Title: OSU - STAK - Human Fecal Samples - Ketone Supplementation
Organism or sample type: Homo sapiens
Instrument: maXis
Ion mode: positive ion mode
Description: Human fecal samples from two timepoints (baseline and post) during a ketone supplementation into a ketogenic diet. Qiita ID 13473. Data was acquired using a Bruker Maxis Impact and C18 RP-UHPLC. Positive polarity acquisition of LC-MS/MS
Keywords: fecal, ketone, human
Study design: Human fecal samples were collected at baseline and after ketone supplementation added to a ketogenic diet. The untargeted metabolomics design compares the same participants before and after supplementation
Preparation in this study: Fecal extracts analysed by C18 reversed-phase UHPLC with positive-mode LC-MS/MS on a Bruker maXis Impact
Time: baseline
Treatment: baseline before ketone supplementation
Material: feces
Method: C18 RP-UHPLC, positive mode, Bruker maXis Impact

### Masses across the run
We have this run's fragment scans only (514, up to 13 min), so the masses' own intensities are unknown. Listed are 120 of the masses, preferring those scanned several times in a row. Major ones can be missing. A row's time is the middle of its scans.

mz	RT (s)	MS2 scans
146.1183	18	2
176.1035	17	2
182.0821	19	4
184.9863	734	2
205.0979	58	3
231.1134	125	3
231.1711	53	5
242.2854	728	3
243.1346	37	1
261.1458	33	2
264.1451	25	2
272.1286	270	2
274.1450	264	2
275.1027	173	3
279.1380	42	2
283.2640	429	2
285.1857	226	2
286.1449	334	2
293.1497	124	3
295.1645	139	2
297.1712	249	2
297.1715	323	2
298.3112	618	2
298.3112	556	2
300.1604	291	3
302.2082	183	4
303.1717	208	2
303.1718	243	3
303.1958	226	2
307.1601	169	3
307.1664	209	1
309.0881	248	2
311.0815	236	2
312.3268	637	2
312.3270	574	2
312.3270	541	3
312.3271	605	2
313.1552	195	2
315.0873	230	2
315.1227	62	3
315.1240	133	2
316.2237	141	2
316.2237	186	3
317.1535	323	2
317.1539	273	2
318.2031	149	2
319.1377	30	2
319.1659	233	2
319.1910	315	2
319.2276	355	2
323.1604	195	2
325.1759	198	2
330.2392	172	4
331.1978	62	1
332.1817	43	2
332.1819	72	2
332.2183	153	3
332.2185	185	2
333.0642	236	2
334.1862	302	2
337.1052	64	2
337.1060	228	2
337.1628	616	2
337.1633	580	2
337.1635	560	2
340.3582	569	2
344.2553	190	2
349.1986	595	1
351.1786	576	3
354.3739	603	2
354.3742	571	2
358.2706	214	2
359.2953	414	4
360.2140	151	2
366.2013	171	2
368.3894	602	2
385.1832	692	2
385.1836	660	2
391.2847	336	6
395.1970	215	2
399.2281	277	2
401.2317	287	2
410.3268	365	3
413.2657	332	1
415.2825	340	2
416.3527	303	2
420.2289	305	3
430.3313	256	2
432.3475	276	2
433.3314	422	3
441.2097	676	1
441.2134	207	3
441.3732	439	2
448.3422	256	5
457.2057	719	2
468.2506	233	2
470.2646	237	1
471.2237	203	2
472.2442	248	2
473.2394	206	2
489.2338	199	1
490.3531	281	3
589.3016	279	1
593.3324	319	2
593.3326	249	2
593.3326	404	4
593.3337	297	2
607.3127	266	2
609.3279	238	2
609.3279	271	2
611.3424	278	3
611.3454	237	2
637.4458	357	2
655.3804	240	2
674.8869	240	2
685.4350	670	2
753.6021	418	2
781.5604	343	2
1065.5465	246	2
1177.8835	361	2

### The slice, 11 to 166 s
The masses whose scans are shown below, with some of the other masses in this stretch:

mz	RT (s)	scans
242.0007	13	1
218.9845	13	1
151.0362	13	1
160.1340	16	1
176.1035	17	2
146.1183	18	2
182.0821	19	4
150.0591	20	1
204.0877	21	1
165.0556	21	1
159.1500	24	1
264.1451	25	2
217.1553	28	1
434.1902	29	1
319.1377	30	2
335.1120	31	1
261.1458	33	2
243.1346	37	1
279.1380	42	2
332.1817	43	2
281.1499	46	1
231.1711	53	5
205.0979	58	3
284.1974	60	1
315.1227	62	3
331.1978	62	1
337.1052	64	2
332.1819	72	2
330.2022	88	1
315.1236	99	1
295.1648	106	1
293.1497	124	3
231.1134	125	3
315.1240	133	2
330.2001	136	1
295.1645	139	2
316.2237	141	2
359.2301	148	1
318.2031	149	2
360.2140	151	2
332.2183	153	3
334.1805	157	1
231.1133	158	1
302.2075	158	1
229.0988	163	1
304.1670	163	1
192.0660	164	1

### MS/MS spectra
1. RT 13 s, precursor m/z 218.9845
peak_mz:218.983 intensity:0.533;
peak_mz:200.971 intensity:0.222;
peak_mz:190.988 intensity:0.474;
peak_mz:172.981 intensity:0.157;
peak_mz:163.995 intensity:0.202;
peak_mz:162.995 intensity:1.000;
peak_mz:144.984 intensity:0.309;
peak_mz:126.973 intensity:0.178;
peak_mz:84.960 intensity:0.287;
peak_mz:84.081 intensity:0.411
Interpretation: Likely inorganic or metal-containing ion. Confidence 0.80.

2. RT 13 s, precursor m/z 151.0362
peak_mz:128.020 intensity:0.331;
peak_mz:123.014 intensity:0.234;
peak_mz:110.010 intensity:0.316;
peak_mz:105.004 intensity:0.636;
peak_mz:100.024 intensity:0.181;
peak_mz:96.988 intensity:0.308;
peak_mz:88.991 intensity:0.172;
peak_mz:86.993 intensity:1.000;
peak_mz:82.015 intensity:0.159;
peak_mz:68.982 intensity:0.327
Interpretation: Likely magnesium adduct ion: MgC5H7N2O2+. Confidence 0.53.

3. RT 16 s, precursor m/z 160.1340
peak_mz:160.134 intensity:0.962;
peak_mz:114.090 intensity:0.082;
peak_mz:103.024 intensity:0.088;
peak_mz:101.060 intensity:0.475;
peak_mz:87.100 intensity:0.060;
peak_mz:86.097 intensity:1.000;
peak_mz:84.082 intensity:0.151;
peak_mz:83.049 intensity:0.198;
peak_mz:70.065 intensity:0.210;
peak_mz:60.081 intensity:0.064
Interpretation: Composition C8H18NO2+; not identified further. Confidence 1.00.
Assigned peaks:
- m/z 60.081 C3H10N+ (loss of C5H8O2)
- m/z 70.065 C4H8N+ (loss of C4H10O2)
- m/z 83.049 C5H7O+
- m/z 84.082 C5H10N+ (loss of C3H8O2)
- m/z 86.097 C5H12N+ (loss of C3H6O2)
- m/z 101.060 C5H9O2+ (loss of C3H9N)
- m/z 114.090 C6H12NO+ (loss of C2H6O)
- m/z 160.134 C8H18NO2+ (precursor)

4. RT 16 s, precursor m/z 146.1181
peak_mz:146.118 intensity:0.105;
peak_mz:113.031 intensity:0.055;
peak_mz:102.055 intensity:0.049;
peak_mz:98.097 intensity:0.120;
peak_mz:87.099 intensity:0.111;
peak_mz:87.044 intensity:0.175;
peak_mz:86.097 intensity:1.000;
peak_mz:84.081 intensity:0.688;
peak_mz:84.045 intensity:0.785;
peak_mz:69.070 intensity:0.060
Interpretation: Composition C7H16NO2+; not identified further. Confidence 0.99.
Assigned peaks:
- m/z 69.070 C5H9+ (loss of C2H7NO2)
- m/z 84.045 C4H6NO+
- m/z 84.081 C5H10N+ (loss of C2H6O2)
- m/z 86.097 C5H12N+ (loss of C2H4O2)
- m/z 87.044 C4H7O2+ (loss of C3H9N)
- m/z 98.097 C6H12N+ (loss of CH4O2)
- m/z 102.055 C4H8NO2+ (loss of C3H8)
- m/z 146.118 C7H16NO2+ (precursor)

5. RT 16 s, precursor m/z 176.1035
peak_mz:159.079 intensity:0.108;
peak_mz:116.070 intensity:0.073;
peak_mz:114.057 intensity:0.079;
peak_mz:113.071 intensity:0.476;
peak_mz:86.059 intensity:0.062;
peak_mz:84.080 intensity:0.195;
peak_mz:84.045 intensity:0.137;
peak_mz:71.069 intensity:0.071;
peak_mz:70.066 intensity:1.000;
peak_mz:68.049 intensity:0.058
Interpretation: Formula C6H13N3O3, ion [M+H]+. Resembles Citrulline (N=C(O)NCCCC(N)C(=O)O) but not peak for peak; possibly an isomer.
Assigned peaks:
- m/z 68.049 C4H6N+ (loss of C2H8N2O3)
- m/z 70.066 C4H8N+ (loss of C2H6N2O3)
- m/z 86.059 C4H8NO+ (loss of C2H6N2O2)
- m/z 113.071 C5H9N2O+ (loss of CH5NO2)
- m/z 116.070 C5H10NO2+ (loss of CH4N2O)

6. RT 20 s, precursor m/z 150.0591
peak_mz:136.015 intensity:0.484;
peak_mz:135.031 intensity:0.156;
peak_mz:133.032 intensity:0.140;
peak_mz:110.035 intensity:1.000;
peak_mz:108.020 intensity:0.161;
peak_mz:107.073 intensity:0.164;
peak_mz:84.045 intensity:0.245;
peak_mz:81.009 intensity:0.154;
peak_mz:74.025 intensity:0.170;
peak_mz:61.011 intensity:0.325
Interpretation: Composition C5H12NO2S+; not identified further. Some main peaks are unassigned, so the spectrum may be mixed.

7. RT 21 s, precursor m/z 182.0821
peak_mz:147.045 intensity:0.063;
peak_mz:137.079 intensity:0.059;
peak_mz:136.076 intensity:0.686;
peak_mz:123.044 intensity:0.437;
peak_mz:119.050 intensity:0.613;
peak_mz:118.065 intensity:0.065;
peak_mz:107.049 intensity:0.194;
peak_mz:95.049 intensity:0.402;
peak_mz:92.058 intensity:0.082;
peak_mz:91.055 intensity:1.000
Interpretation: C9H11NO3, seen as [M+H]+. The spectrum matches Tyrosine, NC(Cc1ccc(O)cc1)C(=O)O (MSI level 2).
Assigned peaks:
- m/z 91.055 C7H7+ benzyl/tropylium
- m/z 95.049 C6H7O+ (piece *c1ccc(O)cc1)
- m/z 107.049 C7H7O+ hydroxybenzyl
- m/z 118.065 C8H8N+ (loss of CH2O2 + H2O)
- m/z 119.050 C8H7O+ (loss of CH5NO2)
- m/z 123.044 C7H7O2+ (loss of C2H5NO)
- m/z 136.076 C8H10NO+ tyrosine immonium
- m/z 147.045 C9H7O2+ (loss of H2O + NH3)

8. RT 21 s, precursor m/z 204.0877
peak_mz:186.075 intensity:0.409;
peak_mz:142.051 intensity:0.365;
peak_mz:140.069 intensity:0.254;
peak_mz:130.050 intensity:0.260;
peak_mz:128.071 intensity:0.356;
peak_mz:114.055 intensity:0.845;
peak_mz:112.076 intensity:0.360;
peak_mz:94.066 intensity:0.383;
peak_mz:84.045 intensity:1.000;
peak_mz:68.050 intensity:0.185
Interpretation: C8H14NO5+; most likely C8H13NO5 as [M+H]+. No structure assigned. Confidence 0.93. Class: Carboxylic acids and derivatives.
Assigned peaks:
- m/z 68.050 C4H6N+ (loss of C4H8O5)
- m/z 84.045 C4H6NO+ (loss of C4H8O4)
- m/z 94.066 C6H8N+ (loss of C2H6O5)
- m/z 112.076 C6H10NO+ (loss of C2H4O4)
- m/z 114.055 C5H8NO2+ (loss of C3H6O3)
- m/z 128.071 C6H10NO2+ (loss of C2H4O3)
- m/z 130.050 C5H8NO3+ (loss of C3H6O2)
- m/z 142.051 C6H8NO3+ (loss of C2H6O2)
Structure candidates for C8H13NO5 [M+H]+, most likely first:
- 52% 1-(2,3-dihydroxypropyl)-5-oxopyrrolidine-2-carboxylic acid, O=C(O)C1CCC(=O)N1CC(O)CO
- 4% 3-hydroxy-2-(4-hydroxy-2-oxopyrrolidin-1-yl)butanoic acid, CC(O)C(C(=O)O)N1CC(O)CC1=O
- 3% O=C(O)CN1C(=O)CCC1C(O)CO (in silico)
- 41% something else

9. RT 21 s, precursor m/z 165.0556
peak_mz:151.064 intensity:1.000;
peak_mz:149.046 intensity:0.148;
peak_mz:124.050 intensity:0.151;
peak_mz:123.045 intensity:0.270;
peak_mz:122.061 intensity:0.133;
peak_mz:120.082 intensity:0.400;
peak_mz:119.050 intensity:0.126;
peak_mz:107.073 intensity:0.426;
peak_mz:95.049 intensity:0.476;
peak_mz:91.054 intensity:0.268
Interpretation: Comes out with scan 7, and the two masses fit one molecule, C9H11NO3, as [M+H]+ there and [M+H-NH3]+ here. Going by this scan only: Losses from the precursor: C2H2O to 123.045, CH2O2 to 119.050. Low-mass fragments fit 123.045 C7H7O2+.

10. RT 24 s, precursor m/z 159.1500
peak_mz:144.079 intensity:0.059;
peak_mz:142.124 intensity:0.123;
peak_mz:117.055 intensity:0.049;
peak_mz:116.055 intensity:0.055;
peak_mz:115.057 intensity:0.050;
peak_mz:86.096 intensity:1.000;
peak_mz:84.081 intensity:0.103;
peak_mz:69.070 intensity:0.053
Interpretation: Best structure, with high confidence: C3:0 Cadaverine, CCC(=O)NCCCCCN (C8H18N2O, [M+H]+). Confidence 0.92. Class: Carboxylic acids and derivatives.
Assigned peaks:
- m/z 69.070 C5H9+ (loss of C3H10N2O)
- m/z 84.081 C5H10N+ (loss of C3H9NO)
- m/z 86.096 C5H12N+ (piece *CCCCCN)
- m/z 142.124 C8H16NO+ (loss of NH3)
Structure candidates for C8H18N2O [M+H]+, most likely first:
- 92% C3:0 Cadaverine, CCC(=O)NCCCCCN
- 8% something else

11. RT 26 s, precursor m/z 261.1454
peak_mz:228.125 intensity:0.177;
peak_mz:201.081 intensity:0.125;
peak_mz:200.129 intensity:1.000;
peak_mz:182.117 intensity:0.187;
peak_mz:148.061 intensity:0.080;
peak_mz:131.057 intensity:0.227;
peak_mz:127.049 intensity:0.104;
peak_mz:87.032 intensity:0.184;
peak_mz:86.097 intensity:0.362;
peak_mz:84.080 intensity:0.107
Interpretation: Ion formula probably C11H21N2O5+. Confidence 0.86.
Assigned peaks:
- m/z 84.080 C5H10N+ (loss of C6H11NO5)
- m/z 86.097 C5H12N+ (loss of C6H9NO5)
- m/z 148.061 C5H10NO4+ (loss of C6H11NO)
- m/z 182.117 C10H16NO2+ (loss of CH5NO3)
- m/z 200.129 C10H18NO3+ (loss of CH3NO2)

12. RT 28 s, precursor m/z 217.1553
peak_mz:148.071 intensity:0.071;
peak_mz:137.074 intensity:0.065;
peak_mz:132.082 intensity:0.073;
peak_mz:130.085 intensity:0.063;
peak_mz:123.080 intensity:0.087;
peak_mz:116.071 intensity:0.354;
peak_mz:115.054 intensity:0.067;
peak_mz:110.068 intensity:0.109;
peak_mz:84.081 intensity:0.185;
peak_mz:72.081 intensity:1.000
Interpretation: C10H21N2O3+; most likely C10H20N2O3 as [M+H]+. No structure assigned. Confidence 0.89.
Assigned peaks:
- m/z 72.081 C4H10N+ (loss of C6H11NO3)
- m/z 84.081 C5H10N+ (loss of C5H11NO3)
- m/z 115.054 C9H7+
- m/z 116.071 C5H10NO2+ (loss of C5H11NO)
- m/z 123.080 C8H11O+
- m/z 132.082 C9H10N+
Structure candidates for C10H20N2O3 [M+H]+, most likely first:
- 16% Valylvaline, CC(C)C(N)C(=O)NC(C(=O)O)C(C)C
- 84% something else

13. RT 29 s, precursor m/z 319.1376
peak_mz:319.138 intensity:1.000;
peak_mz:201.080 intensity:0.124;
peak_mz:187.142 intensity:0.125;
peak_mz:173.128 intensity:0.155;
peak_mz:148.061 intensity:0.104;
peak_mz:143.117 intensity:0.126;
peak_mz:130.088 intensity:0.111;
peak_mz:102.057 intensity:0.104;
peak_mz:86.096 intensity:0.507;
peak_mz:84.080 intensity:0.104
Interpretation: Low-mass fragments fit 130.088 C6H12NO2+, 86.096 C5H12N+, 84.080 C5H10N+.

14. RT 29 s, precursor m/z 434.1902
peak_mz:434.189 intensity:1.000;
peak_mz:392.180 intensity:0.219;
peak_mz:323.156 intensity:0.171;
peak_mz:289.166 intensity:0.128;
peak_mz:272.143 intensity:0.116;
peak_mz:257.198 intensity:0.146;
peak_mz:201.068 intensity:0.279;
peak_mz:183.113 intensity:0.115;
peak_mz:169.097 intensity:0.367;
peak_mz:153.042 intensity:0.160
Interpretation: C17H32N5O4S2+; most likely C17H31N5O4S2 as [M+H]+. No structure assigned. This scan alone may not settle the call. Confidence 0.81.
Assigned peaks:
- m/z 169.097 C8H13N2O2+
- m/z 183.113 C9H15N2O2+
- m/z 257.198 C12H25N4O2+ (loss of C5H7NO2S2)
- m/z 272.143 C12H22N3O2S+ (loss of C5H10N2O2S)
- m/z 392.180 C15H30N5O3S2+ (loss of C2H2O)
- m/z 434.189 C17H32N5O4S2+ (precursor)

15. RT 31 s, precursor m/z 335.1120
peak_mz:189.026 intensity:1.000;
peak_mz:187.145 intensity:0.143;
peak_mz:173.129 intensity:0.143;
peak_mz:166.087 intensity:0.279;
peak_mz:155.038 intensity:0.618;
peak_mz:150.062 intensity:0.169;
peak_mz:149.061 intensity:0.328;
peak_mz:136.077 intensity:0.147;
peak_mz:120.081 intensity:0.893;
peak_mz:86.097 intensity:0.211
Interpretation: Low-mass fragments fit 136.077 C8H10NO+, 120.081 C8H10N+, 86.097 C5H12N+.

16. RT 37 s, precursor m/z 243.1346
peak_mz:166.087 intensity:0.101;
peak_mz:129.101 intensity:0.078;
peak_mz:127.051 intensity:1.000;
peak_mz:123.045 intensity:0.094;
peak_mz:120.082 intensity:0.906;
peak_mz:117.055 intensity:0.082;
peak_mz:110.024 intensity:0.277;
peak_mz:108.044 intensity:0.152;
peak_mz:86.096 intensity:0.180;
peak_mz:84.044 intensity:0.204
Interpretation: Composition C11H19N2O4+; not identified further. Confidence 0.99.
Assigned peaks:
- m/z 84.044 C4H6NO+ (loss of C7H13NO3)
- m/z 86.096 C5H12N+ (loss of C6H7NO4)
- m/z 108.044 C6H6NO+ (loss of C5H13NO3)
- m/z 110.024 C5H4NO2+ (loss of C6H15NO2)
- m/z 117.055 C5H9O3+ (loss of C6H10N2O)
- m/z 120.082 C8H10N+ (loss of C3H9NO4)
- m/z 123.045 C7H7O2+ (loss of C4H12N2O2)
- m/z 127.051 C5H7N2O2+ (loss of C6H12O2)
- m/z 166.087 C9H12NO2+ (loss of C2H7NO2)

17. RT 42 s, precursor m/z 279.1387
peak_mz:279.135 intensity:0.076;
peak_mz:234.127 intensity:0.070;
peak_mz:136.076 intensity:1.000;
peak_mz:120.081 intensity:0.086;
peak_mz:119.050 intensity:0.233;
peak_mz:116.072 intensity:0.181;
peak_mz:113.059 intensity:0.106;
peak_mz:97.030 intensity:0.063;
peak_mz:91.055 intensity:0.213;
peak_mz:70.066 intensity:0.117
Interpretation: Ion formula probably C11H23N2O4S+. The call may need more than this one scan. Confidence 0.54.
Assigned peaks:
- m/z 70.066 C4H8N+
- m/z 91.055 C7H7+
- m/z 97.030 C5H5O2+
- m/z 113.059 C6H9O2+ (loss of C5H14N2O2S)
- m/z 116.072 C5H10NO2+ (loss of C6H13NO2S)
- m/z 119.050 C8H7O+
- m/z 120.081 C8H10N+
- m/z 136.076 C8H10NO+
- m/z 279.135 C11H23N2O4S+ (precursor)

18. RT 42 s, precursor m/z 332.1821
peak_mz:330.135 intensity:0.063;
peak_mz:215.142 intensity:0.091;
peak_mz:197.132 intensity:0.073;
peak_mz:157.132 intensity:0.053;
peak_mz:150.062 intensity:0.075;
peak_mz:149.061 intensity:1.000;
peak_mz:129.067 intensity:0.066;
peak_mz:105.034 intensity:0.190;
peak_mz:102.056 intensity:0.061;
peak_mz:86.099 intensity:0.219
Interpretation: Low-mass fragments fit 102.056 C4H8NO2+. Formula candidates: C16H31NO2PS+ 0.19.

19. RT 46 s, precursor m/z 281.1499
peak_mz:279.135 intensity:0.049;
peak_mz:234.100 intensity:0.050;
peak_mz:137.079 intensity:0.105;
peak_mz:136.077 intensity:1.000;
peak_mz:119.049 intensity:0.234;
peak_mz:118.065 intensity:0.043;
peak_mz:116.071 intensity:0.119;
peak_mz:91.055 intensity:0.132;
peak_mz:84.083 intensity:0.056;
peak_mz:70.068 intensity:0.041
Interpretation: Level 3: C14H20N2O4 | [M+H]+ | Tyrosyl-Valine or isomer | CC(C)C(NC(=O)C(N)Cc1ccc(O)cc1)C(=O)O.
Assigned peaks:
- m/z 91.055 C7H7+ (loss of C7H14N2O4)
- m/z 116.071 C5H10NO2+ (loss of C9H11NO2)
- m/z 119.049 C8H7O+ (loss of C6H14N2O3)
- m/z 136.077 C8H10NO+ (loss of C6H11NO3)

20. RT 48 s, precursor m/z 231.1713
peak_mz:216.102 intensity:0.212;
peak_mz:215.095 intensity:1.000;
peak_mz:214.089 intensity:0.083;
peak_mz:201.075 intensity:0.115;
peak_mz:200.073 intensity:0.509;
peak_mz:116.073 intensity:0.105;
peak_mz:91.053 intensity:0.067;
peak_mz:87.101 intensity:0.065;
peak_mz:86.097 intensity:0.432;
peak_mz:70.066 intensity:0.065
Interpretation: Composition C11H23N2O3+; not identified further. This scan alone may not settle the call. Some main peaks are unassigned, so the spectrum may be mixed.

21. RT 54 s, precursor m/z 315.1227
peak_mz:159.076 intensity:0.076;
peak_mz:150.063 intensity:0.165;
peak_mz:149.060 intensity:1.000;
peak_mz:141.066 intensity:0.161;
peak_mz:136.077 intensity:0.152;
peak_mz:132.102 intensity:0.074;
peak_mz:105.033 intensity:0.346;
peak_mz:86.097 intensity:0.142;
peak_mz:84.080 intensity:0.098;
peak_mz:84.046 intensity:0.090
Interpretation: Low-mass fragments fit 136.077 C8H10NO+, 86.097 C5H12N+, 84.080 C5H10N+, 84.046 C4H6NO+.

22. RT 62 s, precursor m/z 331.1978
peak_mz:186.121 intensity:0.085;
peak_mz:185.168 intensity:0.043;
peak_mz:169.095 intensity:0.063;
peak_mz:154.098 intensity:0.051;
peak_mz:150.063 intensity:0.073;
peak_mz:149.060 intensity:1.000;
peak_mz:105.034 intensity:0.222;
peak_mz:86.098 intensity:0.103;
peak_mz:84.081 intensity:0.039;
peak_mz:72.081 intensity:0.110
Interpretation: Ion formula probably C14H27N4O5+. The call may need more than this one scan. Confidence 0.53.
Assigned peaks:
- m/z 72.081 C4H10N+
- m/z 86.098 C5H12N+
- m/z 105.034 C7H5O+
- m/z 149.060 C9H9O2+
- m/z 154.098 C7H12N3O+ (loss of C7H15NO4)

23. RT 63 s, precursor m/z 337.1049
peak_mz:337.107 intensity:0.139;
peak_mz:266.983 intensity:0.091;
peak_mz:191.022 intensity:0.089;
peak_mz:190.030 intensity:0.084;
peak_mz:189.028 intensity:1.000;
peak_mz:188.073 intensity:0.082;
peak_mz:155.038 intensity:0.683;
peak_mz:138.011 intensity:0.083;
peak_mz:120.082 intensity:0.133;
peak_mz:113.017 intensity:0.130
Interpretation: Low-mass fragments fit 120.082 C8H10N+.

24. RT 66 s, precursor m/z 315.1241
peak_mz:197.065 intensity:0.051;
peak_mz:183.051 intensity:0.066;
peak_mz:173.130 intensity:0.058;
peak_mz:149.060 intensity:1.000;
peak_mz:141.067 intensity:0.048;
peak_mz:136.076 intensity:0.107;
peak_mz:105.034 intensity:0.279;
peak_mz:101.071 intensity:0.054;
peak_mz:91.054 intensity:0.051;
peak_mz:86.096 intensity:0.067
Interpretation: Tentatively Diethylene glycol dibenzoate, O=C(OCCOCCOC(=O)c1ccccc1)c1ccccc1 (C18H18O5, [M+H]+). This scan alone may not settle the call. Confidence 0.56.
Assigned peaks:
- m/z 91.054 C7H7+
- m/z 105.034 C7H5O+
- m/z 149.060 C9H9O2+ (loss of C9H10O3)
Structure candidates for C18H18O5 [M+H]+, most likely first:
- 56% Diethylene glycol dibenzoate, O=C(OCCOCCOC(=O)c1ccccc1)c1ccccc1
- 44% something else

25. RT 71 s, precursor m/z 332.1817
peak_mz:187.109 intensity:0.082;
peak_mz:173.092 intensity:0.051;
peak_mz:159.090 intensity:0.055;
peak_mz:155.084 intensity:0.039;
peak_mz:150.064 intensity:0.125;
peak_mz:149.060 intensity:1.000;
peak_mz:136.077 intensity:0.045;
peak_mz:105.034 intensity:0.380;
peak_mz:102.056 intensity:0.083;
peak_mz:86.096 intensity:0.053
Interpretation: C14H26N3O6+; most likely C14H25N3O6 as [M+H]+. No structure assigned. This scan alone may not settle the call. Confidence 0.84.
Assigned peaks:
- m/z 86.096 C5H12N+
- m/z 102.056 C4H8NO2+
- m/z 105.034 C7H5O+
- m/z 136.077 C8H10NO+ (loss of C6H16N2O5)
- m/z 149.060 C9H9O2+
- m/z 173.092 C7H13N2O3+ (loss of C7H13NO3)
- m/z 187.109 C8H15N2O3+ (loss of C6H11NO3)

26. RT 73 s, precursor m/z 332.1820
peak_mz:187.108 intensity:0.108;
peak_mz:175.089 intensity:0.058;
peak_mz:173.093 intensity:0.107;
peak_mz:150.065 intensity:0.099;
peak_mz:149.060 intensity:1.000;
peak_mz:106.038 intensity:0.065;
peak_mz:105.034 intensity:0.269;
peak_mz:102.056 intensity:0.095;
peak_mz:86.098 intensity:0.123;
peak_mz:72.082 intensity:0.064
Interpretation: C14H26N3O6+; most likely C14H25N3O6 as [M+H]+. No structure assigned. This scan alone may not settle the call. Confidence 0.84.
Assigned peaks:
- m/z 72.082 C4H10N+
- m/z 86.098 C5H12N+
- m/z 102.056 C4H8NO2+
- m/z 105.034 C7H5O+
- m/z 149.060 C9H9O2+
- m/z 173.093 C7H13N2O3+ (loss of C7H13NO3)
- m/z 187.108 C8H15N2O3+ (loss of C6H11NO3)

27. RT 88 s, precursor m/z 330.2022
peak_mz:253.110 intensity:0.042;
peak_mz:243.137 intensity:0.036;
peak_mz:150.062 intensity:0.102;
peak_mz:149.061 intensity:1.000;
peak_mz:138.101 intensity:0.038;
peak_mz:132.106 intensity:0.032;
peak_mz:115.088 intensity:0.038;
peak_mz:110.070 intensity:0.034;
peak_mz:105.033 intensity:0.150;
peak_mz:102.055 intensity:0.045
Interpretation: Ion formula probably C15H28N3O5+. The call may need more than this one scan. Confidence 0.72.
Assigned peaks:
- m/z 102.055 C4H8NO2+
- m/z 105.033 C7H5O+
- m/z 149.061 C9H9O2+
Structure candidates for C15H27N3O5 [M+H]+, most likely first:
- 11% Ile-Pro-Thr, CCC(C)C(N)C(=O)N1CCCC1C(=O)NC(C(=O)O)C(C)O
- 3% Leu-Pro-Thr, CC(C)CC(N)C(=O)N1CCCC1C(=O)NC(C(=O)O)C(C)O
- 86% something else

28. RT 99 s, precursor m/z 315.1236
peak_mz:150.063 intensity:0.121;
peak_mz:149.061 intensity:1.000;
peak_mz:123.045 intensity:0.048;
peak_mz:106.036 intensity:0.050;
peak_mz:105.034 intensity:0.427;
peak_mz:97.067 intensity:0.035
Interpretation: [M+H]+ of C18H18O5, probably Diethylene glycol dibenzoate, O=C(OCCOCCOC(=O)c1ccccc1)c1ccccc1. Confidence 0.84.
Assigned peaks:
- m/z 105.034 C7H5O+ benzoyl
- m/z 123.045 C7H7O2+ (piece *OC(=O)c1ccccc1)
- m/z 149.061 C9H9O2+ (piece *CCOC(=O)c1ccccc1)
Structure candidates for C18H18O5 [M+H]+, most likely first:
- 84% Diethylene glycol dibenzoate, O=C(OCCOCCOC(=O)c1ccccc1)c1ccccc1
- 16% something else

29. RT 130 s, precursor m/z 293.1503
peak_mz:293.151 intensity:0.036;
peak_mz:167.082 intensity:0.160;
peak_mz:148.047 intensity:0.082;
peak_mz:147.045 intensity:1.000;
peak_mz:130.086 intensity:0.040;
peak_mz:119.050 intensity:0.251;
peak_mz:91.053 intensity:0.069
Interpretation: C15H21N2O4+; most likely C15H20N2O4 as [M+H]+. No structure assigned. Confidence 0.97. Class: Cinnamic acids and derivatives.
Assigned peaks:
- m/z 91.053 C7H7+
- m/z 119.050 C8H7O+ (loss of C7H14N2O3)
- m/z 147.045 C9H7O2+ (loss of C6H14N2O2)
- m/z 167.082 C8H11N2O2+ (loss of C7H10O2)
- m/z 293.151 C15H21N2O4+ (precursor)
Structure candidates for C15H20N2O4 [M+H]+, most likely first:
- 14% NC(CCCCNC(=O)C=Cc1ccc(O)cc1)C(=O)O (in silico)
- 86% something else

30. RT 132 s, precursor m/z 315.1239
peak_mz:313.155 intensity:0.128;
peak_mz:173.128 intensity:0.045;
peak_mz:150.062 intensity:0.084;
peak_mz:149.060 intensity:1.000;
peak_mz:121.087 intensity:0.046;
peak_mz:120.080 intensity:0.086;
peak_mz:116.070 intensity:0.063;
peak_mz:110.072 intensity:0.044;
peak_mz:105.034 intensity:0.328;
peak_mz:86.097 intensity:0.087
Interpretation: Tentatively Diethylene glycol dibenzoate, O=C(OCCOCCOC(=O)c1ccccc1)c1ccccc1 (C18H18O5, [M+H]+). Confidence 0.58.
Assigned peaks:
- m/z 105.034 C7H5O+
- m/z 149.060 C9H9O2+ (loss of C9H10O3)
Structure candidates for C18H18O5 [M+H]+, most likely first:
- 58% Diethylene glycol dibenzoate, O=C(OCCOCCOC(=O)c1ccccc1)c1ccccc1
- 42% something else

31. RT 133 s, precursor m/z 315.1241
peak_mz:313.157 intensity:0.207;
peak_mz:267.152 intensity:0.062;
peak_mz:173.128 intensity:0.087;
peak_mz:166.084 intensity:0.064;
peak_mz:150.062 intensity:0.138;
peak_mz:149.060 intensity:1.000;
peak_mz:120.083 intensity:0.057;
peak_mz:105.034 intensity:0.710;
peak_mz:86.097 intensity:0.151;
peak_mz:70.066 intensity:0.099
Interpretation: Low-mass fragments fit 86.097 C5H12N+, 70.066 C4H8N+.

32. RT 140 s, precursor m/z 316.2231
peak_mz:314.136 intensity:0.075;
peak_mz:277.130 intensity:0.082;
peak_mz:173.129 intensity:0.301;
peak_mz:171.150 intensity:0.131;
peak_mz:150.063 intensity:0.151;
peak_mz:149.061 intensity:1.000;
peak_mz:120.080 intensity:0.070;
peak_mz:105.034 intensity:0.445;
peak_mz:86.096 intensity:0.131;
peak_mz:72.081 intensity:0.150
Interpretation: Ion formula probably C15H30N3O4+. The call may need more than this one scan. Confidence 0.51.
Assigned peaks:
- m/z 72.081 C4H10N+
- m/z 86.096 C5H12N+
- m/z 105.034 C7H5O+
- m/z 120.080 C8H10N+
- m/z 149.061 C9H9O2+
- m/z 171.150 C9H19N2O+ (loss of C6H11NO3)
- m/z 173.129 C8H17N2O2+ (loss of C7H13NO2)

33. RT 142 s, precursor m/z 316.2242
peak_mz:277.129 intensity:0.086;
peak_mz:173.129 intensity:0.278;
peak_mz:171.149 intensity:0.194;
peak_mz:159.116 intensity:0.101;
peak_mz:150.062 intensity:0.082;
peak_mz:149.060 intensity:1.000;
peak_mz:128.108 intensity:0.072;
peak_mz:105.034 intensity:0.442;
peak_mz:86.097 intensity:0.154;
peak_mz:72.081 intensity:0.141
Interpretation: Low-mass fragments fit 86.097 C5H12N+, 72.081 C4H10N+. Formula candidates: C15H30N3O4+ 0.32.

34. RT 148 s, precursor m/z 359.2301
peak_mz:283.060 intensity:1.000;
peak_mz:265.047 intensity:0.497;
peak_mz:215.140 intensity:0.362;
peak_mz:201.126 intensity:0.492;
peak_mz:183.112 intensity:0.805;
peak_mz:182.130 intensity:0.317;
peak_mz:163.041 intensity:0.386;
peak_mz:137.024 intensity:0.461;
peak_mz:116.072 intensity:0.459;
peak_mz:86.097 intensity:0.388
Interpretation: Composition C16H31N4O5+; not identified further. Another ion of the same compound would help confirm this. Confidence 0.93.
Assigned peaks:
- m/z 86.097 C5H12N+
- m/z 116.072 C5H10NO2+
- m/z 137.024 C7H5O3+
- m/z 163.041 C9H7O3+
- m/z 182.130 C9H16N3O+ (loss of C7H15NO4)
- m/z 183.112 C9H15N2O2+ (loss of C7H16N2O3)
- m/z 215.140 C10H19N2O3+ (loss of C6H12N2O2)

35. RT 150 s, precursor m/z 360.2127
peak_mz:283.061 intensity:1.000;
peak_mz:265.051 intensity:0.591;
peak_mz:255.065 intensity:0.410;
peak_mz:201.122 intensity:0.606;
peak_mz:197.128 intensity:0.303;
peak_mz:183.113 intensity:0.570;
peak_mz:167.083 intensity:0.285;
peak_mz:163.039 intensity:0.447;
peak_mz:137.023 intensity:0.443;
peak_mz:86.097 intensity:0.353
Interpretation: C16H30N3O6+; most likely C16H29N3O6 as [M+H]+. No structure assigned. This scan alone may not settle the call. Confidence 0.90.
Assigned peaks:
- m/z 86.097 C5H12N+
- m/z 137.023 C7H5O3+
- m/z 163.039 C9H7O3+
- m/z 167.083 C8H11N2O2+ (loss of C8H19NO4)
- m/z 183.113 C9H15N2O2+ (loss of C7H15NO4)
- m/z 197.128 C10H17N2O2+ (loss of C6H13NO4)
- m/z 201.122 C9H17N2O3+ (loss of C7H13NO3)
Structure candidates for C16H29N3O6 [M+H]+, most likely first:
- 9% Glu-Val-Leu, CC(C)CC(NC(=O)C(NC(=O)C(N)CCC(=O)O)C(C)C)C(=O)O
- 7% Glu-Leu-Val, CC(C)CC(NC(=O)C(N)CCC(=O)O)C(=O)NC(C(=O)O)C(C)C
- 3% Glu-Val-Ile, CCC(C)C(NC(=O)C(NC(=O)C(N)CCC(=O)O)C(C)C)C(=O)O
- 3% Glu-Ile-Val, CCC(C)C(NC(=O)C(N)CCC(=O)O)C(=O)NC(C(=O)O)C(C)C
- 78% something else

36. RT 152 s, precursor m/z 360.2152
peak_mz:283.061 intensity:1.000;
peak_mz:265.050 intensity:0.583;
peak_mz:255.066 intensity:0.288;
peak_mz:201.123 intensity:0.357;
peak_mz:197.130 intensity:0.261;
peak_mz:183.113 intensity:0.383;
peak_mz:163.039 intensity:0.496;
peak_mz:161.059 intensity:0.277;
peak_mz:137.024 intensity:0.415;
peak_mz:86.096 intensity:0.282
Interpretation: C16H30N3O6+; most likely C16H29N3O6 as [M+H]+. No structure assigned. This scan alone may not settle the call. Confidence 0.88.
Assigned peaks:
- m/z 86.096 C5H12N+
- m/z 137.024 C7H5O3+
- m/z 161.059 C10H9O2+
- m/z 163.039 C9H7O3+
- m/z 183.113 C9H15N2O2+ (loss of C7H15NO4)
- m/z 197.130 C10H17N2O2+ (loss of C6H13NO4)
- m/z 201.123 C9H17N2O3+ (loss of C7H13NO3)
Structure candidates for C16H29N3O6 [M+H]+, most likely first:
- 9% Glu-Val-Leu, CC(C)CC(NC(=O)C(NC(=O)C(N)CCC(=O)O)C(C)C)C(=O)O
- 7% Glu-Leu-Val, CC(C)CC(NC(=O)C(N)CCC(=O)O)C(=O)NC(C(=O)O)C(C)C
- 3% Glu-Val-Ile, CCC(C)C(NC(=O)C(NC(=O)C(N)CCC(=O)O)C(C)C)C(=O)O
- 3% Glu-Ile-Val, CCC(C)C(NC(=O)C(N)CCC(=O)O)C(=O)NC(C(=O)O)C(C)C
- 78% something else

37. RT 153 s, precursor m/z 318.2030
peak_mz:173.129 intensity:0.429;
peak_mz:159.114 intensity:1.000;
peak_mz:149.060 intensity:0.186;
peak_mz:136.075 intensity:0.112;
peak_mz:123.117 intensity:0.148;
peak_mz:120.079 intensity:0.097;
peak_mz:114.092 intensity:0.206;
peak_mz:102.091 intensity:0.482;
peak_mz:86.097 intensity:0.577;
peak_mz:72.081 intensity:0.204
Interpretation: C14H28N3O5+; most likely C14H27N3O5 as [M+H]+. No structure assigned. Confidence 0.90.
Assigned peaks:
- m/z 72.081 C4H10N+
- m/z 86.097 C5H12N+
- m/z 102.091 C5H12NO+
- m/z 114.092 C6H12NO+
- m/z 123.117 C9H15+ (loss of C5H13N3O5)
- m/z 136.075 C8H10NO+
- m/z 149.060 C9H9O2+
- m/z 159.114 C7H15N2O2+ (loss of C7H13NO3)
- m/z 173.129 C8H17N2O2+ (loss of C6H11NO3)
Structure candidates for C14H27N3O5 [M+H]+, most likely first:
- 13% Ser-Val-Leu, CC(C)CC(NC(=O)C(NC(=O)C(N)CO)C(C)C)C(=O)O
- 7% Ser-Val-Ile, CCC(C)C(NC(=O)C(NC(=O)C(N)CO)C(C)C)C(=O)O
- 80% something else

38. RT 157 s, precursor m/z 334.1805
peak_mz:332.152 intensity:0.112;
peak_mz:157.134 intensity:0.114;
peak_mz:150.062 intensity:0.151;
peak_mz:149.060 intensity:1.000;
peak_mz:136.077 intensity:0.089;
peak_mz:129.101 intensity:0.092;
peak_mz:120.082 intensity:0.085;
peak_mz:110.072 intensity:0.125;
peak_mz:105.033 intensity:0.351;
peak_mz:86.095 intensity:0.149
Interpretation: Low-mass fragments fit 120.082 C8H10N+.

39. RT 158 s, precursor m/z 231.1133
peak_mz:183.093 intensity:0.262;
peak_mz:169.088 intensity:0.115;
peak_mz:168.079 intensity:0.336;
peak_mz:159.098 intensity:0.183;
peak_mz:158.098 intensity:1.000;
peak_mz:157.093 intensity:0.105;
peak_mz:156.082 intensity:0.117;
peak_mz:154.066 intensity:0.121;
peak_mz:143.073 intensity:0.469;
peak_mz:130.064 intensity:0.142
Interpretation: [M+H]+ of C13H14N2O2, probably Tetrahydroharman-3-carboxylic acid, CC1NC(C(=O)O)Cc2c1[nH]c1ccccc21. Confidence 0.75.
Assigned peaks:
- m/z 130.064 C9H8N+ indolylmethyl (quinolinium)
- m/z 154.066 C11H8N+ (loss of C2H7NO2)
- m/z 156.082 C11H10N+ (loss of C2H5NO2)
- m/z 158.098 C11H12N+ (loss of C2H3NO2)
- m/z 183.093 C12H11N2+ (loss of CH4O2)
Structure candidates for C13H14N2O2 [M+H]+, most likely first:
- 75% Tetrahydroharman-3-carboxylic acid, CC1NC(C(=O)O)Cc2c1[nH]c1ccccc21
- 7% CC1NCC(C(=O)O)c2c1[nH]c1ccccc21
- 18% something else

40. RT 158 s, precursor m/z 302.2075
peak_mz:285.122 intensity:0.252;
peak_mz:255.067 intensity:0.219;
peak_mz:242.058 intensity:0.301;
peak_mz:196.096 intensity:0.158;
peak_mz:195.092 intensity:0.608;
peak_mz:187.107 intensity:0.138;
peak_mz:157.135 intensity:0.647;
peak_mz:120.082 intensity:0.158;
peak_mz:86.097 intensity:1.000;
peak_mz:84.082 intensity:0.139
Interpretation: C14H28N3O4+; most likely C14H27N3O4 as [M+H]+. No structure assigned. This scan alone may not settle the call. Confidence 0.90.
Assigned peaks:
- m/z 84.082 C5H10N+
- m/z 86.097 C5H12N+
- m/z 120.082 C8H10N+
- m/z 157.135 C8H17N2O+ (loss of C6H11NO3)
- m/z 187.107 C8H15N2O3+ (loss of C6H13NO)
Structure candidates for C14H27N3O4 [M+H]+, most likely first:
- 10% Ala-Leu-Val, CC(C)CC(NC(=O)C(C)N)C(=O)NC(C(=O)O)C(C)C
- 9% Ala-Ile-Val, CCC(C)C(NC(=O)C(C)N)C(=O)NC(C(=O)O)C(C)C
- 81% something else

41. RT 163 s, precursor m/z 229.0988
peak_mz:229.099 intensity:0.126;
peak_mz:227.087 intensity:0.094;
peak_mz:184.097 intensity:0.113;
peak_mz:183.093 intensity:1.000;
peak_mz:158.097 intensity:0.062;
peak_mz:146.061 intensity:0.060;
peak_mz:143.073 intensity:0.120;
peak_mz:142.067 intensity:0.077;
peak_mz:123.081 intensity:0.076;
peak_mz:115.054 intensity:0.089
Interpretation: Tentatively CC1=NC(C(=O)O)Cc2c1[nH]c1ccccc21 (C13H12N2O2, [M+H]+). Confidence 0.70.
Assigned peaks:
- m/z 115.054 C9H7+ (loss of C4H6N2O2)
- m/z 146.061 C9H8NO+ (loss of C4H5NO)
- m/z 158.097 C11H12N+ (loss of C2HNO2)
- m/z 183.093 C12H11N2+ (loss of CH2O2)
- m/z 229.099 C13H13N2O2+ (precursor)
Structure candidates for C13H12N2O2 [M+H]+, most likely first:
- 70% CC1=NC(C(=O)O)Cc2c1[nH]c1ccccc21
- 30% something else

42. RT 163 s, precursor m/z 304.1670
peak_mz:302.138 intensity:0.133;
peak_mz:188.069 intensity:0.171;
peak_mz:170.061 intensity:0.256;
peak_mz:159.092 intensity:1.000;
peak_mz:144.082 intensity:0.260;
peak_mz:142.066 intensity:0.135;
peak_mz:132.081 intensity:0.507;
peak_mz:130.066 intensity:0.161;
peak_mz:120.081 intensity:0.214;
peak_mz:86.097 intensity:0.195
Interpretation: Likely tryptophylvaline, CC(C)C(NC(=O)C(N)Cc1c[nH]c2ccccc12)C(=O)O or a close isomer (C16H21N3O3, [M+H]+). Confidence 0.70. Class: Carboxylic acids and derivatives.
Assigned peaks:
- m/z 86.097 C5H12N+
- m/z 120.081 C8H10N+ (loss of C8H12N2O3)
- m/z 130.066 C9H8N+ (loss of C7H14N2O3)
- m/z 132.081 C9H10N+ (loss of C7H12N2O3)
- m/z 142.066 C10H8N+ (loss of C6H14N2O3)
- m/z 144.082 C10H10N+ (loss of C6H12N2O3)
- m/z 159.092 C10H11N2+ (loss of C6H11NO3)
- m/z 170.061 C11H8NO+ (loss of C5H14N2O2)

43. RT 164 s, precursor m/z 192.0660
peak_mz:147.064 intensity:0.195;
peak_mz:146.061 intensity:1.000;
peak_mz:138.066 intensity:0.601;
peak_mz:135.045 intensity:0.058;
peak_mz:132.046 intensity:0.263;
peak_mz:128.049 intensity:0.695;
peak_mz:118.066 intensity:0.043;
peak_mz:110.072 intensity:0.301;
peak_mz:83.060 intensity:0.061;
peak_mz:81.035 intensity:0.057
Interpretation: [M+H]+ of C10H9NO3, probably (2-oxo-2,3-dihydro-1H-indol-3-yl)acetic acid, O=C(O)CC1C(O)=Nc2ccccc21. Confidence 0.74.
Assigned peaks:
- m/z 118.066 C8H8N+ (loss of C2H2O3)
- m/z 128.049 C9H6N+ (loss of CH2O2 + H2O)
- m/z 132.046 C8H6NO+ (piece *C1C(O)=Nc2ccccc21)
- m/z 135.045 C8H7O2+ (loss of C2H3NO)
- m/z 146.061 C9H8NO+ (loss of CH2O2)
Structure candidates for C10H9NO3 [M+H]+, most likely first:
- 74% (2-oxo-2,3-dihydro-1H-indol-3-yl)acetic acid, O=C(O)CC1C(O)=Nc2ccccc21
- 5% 3-hydroxy-3,4-dihydro-1H-1-benzazepine-2,5-dione, O=C1CC(O)C(=O)Nc2ccccc21
- 21% something else

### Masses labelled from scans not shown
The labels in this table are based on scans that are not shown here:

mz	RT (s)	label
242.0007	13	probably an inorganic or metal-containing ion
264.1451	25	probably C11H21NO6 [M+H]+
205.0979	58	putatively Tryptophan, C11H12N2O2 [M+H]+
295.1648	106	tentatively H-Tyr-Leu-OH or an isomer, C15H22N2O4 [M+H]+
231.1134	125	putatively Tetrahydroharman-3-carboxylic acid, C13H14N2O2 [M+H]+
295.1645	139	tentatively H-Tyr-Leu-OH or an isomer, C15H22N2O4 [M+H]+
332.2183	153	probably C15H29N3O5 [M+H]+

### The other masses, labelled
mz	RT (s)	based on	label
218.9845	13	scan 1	probably an inorganic or metal-containing ion
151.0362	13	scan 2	probably a magnesium adduct ion
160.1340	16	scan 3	C8H18NO2+
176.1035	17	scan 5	tentatively Citrulline or an isomer, C6H13N3O3 [M+H]+
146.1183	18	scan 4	C7H16NO2+
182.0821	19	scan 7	putatively Tyrosine, C9H11NO3 [M+H]+
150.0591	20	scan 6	probably C5H12NO2S+ (the spectrum may be mixed)
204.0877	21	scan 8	probably C8H13NO5 [M+H]+
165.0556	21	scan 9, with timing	probably [M+H-NH3]+ of the molecule that gives 182.0821 (putatively Tyrosine)
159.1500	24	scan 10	C3:0 Cadaverine, C8H18N2O [M+H]+
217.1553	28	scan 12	probably C10H20N2O3 [M+H]+
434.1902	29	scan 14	probably C17H31N5O4S2 [M+H]+
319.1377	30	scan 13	no label
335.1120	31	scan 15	no label
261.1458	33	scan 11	tentatively C11H21N2O5+
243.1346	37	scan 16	C11H19N2O4+
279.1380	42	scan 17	tentatively C11H23N2O4S+
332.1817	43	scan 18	no label
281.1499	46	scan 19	tentatively Tyrosyl-Valine or an isomer, C14H20N2O4 [M+H]+
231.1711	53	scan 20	probably C11H23N2O3+ (the spectrum may be mixed)
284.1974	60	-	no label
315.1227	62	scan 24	tentatively Diethylene glycol dibenzoate, C18H18O5 [M+H]+, usually a lab contaminant
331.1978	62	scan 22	tentatively C14H27N4O5+
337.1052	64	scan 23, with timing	probably [M+Na]+ of the molecule that gives 315.1227 (tentatively Diethylene glycol dibenzoate), usually a lab contaminant
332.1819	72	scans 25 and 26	probably C14H25N3O6 [M+H]+
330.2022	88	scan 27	tentatively C15H28N3O5+
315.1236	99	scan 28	likely Diethylene glycol dibenzoate, C18H18O5 [M+H]+, usually a lab contaminant
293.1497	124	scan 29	probably C15H20N2O4 [M+H]+
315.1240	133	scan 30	tentatively Diethylene glycol dibenzoate, C18H18O5 [M+H]+, usually a lab contaminant
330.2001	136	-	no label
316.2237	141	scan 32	tentatively C15H30N3O4+
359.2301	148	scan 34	probably C16H31N4O5+
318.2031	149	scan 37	probably C14H27N3O5 [M+H]+
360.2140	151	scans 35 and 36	probably C16H29N3O6 [M+H]+
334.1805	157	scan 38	no label
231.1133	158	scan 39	likely Tetrahydroharman-3-carboxylic acid, C13H14N2O2 [M+H]+
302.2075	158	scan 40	probably C14H27N3O4 [M+H]+
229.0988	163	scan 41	tentatively CC1=NC(C(=O)O)Cc2c1[nH]c1ccccc21, C13H12N2O2 [M+H]+
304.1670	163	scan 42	likely tryptophylvaline or an isomer, C16H21N3O3 [M+H]+
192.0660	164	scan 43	likely (2-oxo-2,3-dihydro-1H-indol-3-yl)acetic acid, C10H9NO3 [M+H]+

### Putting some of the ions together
- At 19 s, 2 masses probably come from one molecule, putatively Tyrosine (C9H11NO3): 182.0821 [M+H]+ and 165.0556 [M+H-NH3]+.
- At 62 s, 2 masses probably come from one molecule, tentatively Diethylene glycol dibenzoate (C18H18O5), usually a lab contaminant: 315.1227 [M+H]+ and 337.1052 [M+Na]+.